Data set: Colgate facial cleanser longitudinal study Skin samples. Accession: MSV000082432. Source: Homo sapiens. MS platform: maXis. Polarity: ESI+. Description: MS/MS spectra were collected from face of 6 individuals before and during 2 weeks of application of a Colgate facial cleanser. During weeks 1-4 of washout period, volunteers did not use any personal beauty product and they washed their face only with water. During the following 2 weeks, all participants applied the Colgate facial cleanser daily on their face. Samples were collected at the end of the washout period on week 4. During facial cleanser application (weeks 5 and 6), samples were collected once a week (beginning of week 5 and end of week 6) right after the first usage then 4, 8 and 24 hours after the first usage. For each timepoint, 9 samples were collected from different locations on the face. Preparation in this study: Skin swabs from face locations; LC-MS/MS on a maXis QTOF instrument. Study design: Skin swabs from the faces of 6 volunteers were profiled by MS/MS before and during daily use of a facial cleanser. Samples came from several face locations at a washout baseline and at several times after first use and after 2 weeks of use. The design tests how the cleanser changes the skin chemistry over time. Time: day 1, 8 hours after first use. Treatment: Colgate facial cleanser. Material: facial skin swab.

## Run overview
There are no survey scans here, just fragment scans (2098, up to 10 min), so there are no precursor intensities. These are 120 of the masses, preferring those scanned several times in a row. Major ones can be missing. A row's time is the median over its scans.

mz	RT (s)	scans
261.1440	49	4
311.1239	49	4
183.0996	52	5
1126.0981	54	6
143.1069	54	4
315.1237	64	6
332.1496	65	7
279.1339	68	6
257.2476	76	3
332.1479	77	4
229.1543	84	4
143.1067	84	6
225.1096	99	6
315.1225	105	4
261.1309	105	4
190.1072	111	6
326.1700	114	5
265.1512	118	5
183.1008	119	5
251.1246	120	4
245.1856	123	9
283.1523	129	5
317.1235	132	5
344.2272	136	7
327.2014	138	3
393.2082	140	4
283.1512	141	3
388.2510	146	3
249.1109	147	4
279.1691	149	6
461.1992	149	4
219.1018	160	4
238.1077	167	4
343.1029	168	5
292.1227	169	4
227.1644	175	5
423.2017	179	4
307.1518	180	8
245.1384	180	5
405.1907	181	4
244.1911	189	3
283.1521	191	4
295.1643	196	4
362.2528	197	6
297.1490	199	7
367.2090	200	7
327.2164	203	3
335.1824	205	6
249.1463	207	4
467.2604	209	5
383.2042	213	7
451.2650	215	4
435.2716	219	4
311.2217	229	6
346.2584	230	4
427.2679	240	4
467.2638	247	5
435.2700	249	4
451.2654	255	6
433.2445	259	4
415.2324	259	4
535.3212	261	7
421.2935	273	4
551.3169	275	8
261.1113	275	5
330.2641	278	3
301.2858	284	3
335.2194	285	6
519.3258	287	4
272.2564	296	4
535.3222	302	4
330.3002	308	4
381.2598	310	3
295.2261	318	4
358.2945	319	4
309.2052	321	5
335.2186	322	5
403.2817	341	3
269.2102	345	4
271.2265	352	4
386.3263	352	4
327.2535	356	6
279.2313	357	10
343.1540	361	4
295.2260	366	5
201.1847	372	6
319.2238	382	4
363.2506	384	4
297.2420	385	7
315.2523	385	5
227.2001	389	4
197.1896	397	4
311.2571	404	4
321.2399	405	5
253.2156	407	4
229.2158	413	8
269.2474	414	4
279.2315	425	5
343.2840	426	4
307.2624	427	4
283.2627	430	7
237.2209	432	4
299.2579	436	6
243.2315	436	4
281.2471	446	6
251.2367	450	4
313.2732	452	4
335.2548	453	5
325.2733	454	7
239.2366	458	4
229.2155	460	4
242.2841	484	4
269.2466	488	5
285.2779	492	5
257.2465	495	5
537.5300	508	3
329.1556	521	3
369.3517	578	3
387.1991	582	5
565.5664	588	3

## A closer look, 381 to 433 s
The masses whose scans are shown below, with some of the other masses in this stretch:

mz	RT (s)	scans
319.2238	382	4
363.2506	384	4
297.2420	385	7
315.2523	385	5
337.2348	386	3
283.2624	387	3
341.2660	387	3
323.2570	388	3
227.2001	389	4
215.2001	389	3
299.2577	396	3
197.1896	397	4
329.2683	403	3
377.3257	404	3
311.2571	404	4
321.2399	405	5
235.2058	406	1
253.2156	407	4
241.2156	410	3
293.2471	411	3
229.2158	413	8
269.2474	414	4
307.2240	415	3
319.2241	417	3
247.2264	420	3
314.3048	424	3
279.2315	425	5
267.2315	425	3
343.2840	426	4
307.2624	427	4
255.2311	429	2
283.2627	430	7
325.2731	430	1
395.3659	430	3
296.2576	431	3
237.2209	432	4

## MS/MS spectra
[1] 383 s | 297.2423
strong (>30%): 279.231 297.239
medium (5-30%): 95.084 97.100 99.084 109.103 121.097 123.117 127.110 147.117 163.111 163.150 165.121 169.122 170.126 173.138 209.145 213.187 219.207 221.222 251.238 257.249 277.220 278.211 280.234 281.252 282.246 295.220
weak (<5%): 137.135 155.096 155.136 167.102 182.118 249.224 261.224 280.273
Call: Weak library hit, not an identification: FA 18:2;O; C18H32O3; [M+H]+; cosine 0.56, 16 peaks. Tentative formulas, best first: C18H33O3+ 0.95. If right, neutral C18H32O3, [M+H]+. Fragments with one fitting formula: 97.100 C7H13+.

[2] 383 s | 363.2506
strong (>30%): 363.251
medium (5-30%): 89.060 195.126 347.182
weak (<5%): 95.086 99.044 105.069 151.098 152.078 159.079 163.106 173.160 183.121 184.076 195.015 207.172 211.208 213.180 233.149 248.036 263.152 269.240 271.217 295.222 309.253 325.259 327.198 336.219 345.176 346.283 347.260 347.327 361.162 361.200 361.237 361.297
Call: Fragments with one fitting formula: 95.086 C7H11+, 89.060 C4H9O2+. Often a marker: 89.060 (polyethylene glycol unit); isomers are possible.

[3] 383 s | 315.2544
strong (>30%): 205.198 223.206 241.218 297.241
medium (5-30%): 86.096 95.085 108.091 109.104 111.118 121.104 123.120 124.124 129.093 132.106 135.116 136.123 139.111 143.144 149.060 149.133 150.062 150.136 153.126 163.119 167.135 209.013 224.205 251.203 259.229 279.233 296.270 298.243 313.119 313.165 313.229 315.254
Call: A weak lead: MG 15:1, C18H34O4, [M+H]+. This scan alone may not settle the call. (p = 0.53)

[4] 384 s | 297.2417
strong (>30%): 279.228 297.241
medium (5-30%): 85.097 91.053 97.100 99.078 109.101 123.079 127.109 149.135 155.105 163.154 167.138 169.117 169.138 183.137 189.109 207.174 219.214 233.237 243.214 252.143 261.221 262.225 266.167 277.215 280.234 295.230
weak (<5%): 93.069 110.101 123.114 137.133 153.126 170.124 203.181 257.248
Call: Ion formula C18H33O3+; adduct and structure open.

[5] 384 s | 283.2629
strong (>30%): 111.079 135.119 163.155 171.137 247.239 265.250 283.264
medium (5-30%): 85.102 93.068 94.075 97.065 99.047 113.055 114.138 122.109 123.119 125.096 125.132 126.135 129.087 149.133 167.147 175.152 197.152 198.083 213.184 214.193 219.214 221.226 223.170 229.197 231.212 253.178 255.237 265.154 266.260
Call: Ion formula C18H35O2+; adduct and structure open. This scan alone may not settle the call.

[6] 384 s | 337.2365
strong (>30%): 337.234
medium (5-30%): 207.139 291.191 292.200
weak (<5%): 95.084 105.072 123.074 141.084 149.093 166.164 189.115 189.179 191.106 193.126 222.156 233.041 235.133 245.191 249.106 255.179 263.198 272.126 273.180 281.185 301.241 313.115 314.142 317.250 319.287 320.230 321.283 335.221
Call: Appears at about the same time as scan 3, and the two masses fit one molecule, C18H34O4, as [M+H]+ there and [M+Na]+ here. That would make the ion C18H34NaO4+.

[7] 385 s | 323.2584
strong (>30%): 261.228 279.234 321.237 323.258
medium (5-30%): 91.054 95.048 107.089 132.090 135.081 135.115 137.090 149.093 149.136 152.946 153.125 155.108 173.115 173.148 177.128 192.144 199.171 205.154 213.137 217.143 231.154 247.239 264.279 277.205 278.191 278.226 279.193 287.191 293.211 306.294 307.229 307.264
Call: Tentative composition C20H35O3+.

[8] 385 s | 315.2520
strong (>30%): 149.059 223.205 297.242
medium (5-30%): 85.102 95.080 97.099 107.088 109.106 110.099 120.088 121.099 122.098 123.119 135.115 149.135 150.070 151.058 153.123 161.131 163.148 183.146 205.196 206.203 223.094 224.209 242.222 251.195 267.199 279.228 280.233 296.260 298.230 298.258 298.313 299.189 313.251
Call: Ion formula C18H35O4+; adduct and structure open.

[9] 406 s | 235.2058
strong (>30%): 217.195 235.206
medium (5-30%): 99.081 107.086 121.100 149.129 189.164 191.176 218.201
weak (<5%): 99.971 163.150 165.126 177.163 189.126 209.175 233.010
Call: Ion formula C16H27O+; adduct and structure open. (p = 0.94).
Structure candidates for C16H26O [M+H]+, most likely first: CC1CC(C)(C)C2=C(CC3(C)OC3C2)C1(C)C 12% | CC1C=CCC(CCCC2=CCCC(O)C2)C1 6% | other 82%

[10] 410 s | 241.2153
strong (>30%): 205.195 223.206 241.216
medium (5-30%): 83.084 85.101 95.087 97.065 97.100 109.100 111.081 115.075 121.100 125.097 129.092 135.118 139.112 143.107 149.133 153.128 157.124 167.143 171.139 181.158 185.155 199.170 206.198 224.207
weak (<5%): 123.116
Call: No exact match. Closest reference: delta-Tridecalactone, CCCCCCCCC1CCCC(=O)O1 ([M+H]+ 213.1849), shifted by +28.0313 (+C2H4). Ion C15H29O2+, neutral C15H28O2. The link is tentative.

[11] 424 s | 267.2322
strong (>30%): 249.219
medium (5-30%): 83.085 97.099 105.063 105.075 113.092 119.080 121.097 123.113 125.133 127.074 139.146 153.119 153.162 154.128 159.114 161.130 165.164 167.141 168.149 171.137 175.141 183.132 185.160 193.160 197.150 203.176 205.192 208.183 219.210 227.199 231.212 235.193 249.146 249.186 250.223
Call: Ion formula C17H31O2+; adduct and structure open.

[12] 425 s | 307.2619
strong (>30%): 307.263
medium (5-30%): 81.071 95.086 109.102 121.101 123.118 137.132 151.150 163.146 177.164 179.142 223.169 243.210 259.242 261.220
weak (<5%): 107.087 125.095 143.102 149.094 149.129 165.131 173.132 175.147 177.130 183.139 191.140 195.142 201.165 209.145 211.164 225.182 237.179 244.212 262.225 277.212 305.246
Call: Probably FA 18:3 ethyl ester, C20H34O2, as [M+H]+. (p = 0.79)

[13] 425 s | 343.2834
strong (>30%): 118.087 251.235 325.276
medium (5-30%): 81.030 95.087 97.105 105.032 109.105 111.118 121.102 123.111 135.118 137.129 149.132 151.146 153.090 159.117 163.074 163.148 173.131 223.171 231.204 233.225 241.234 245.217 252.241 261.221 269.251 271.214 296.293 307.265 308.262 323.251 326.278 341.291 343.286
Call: Likely formula C20H38O4 ([M+H]+, ion C20H39O4+). (p = 0.91)

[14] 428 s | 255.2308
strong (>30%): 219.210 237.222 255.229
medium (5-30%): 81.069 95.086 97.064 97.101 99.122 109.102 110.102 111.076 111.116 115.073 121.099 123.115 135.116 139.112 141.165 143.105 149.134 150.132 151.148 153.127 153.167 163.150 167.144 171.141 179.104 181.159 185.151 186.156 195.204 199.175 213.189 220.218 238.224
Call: Tentative formulas, best first: C16H31O2+ 0.94. Neutral losses: H2O to 237.222, 2 H2O to 219.210. Fragments with one fitting formula: 141.165 C10H21+, 111.116 C8H15+, 109.102 C8H13+, 97.101 C7H13+, 95.086 C7H11+.

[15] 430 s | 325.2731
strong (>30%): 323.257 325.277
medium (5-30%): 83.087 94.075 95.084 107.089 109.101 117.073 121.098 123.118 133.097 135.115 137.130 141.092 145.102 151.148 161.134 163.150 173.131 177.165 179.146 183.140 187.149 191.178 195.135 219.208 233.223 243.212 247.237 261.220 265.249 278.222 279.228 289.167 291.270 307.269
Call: Ion formula C20H37O3+; adduct and structure open.

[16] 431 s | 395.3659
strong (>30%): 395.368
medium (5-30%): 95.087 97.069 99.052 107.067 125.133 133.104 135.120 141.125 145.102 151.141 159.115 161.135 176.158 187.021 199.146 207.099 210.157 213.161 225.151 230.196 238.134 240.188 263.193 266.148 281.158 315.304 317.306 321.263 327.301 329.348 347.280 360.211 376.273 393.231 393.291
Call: Tentative composition C29H47+. This scan alone may not settle the call.

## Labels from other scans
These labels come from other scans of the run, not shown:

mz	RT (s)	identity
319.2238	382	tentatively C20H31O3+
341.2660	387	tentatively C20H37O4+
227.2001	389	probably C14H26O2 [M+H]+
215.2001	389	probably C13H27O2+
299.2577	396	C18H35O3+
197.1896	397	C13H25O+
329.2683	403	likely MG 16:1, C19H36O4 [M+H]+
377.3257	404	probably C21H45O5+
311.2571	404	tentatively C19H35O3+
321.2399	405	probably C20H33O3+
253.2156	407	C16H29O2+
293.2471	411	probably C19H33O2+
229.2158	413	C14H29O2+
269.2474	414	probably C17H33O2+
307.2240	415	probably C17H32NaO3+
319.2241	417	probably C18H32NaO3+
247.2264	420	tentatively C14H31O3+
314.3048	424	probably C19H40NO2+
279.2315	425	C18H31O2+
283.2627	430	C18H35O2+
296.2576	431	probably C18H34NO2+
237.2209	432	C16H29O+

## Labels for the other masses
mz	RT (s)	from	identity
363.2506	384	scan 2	unassigned
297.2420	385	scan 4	probably C18H33O3+
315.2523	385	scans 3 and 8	tentatively MG 15:1, C18H34O4 [M+H]+
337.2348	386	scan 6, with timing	probably [M+Na]+ of the molecule that gives 315.2523 (tentatively MG 15:1)
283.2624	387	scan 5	probably C18H35O2+
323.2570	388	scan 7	tentatively C20H35O3+
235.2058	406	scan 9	C16H27O+
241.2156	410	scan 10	probably C15H28O2 [M+H]+
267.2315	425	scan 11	probably C17H31O2+
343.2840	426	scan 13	probably C20H38O4 [M+H]+
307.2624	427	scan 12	likely FA 18:3 ethyl ester, C20H34O2 [M+H]+
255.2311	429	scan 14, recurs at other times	unassigned (perhaps background, or a peak's tail)
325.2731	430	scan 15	probably C20H37O3+
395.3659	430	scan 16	tentatively C29H47+

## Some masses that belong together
- At 385 s, 2 masses probably come from one molecule, tentatively MG 15:1 (C18H34O4): 315.2523 [M+H]+ and 337.2348 [M+Na]+.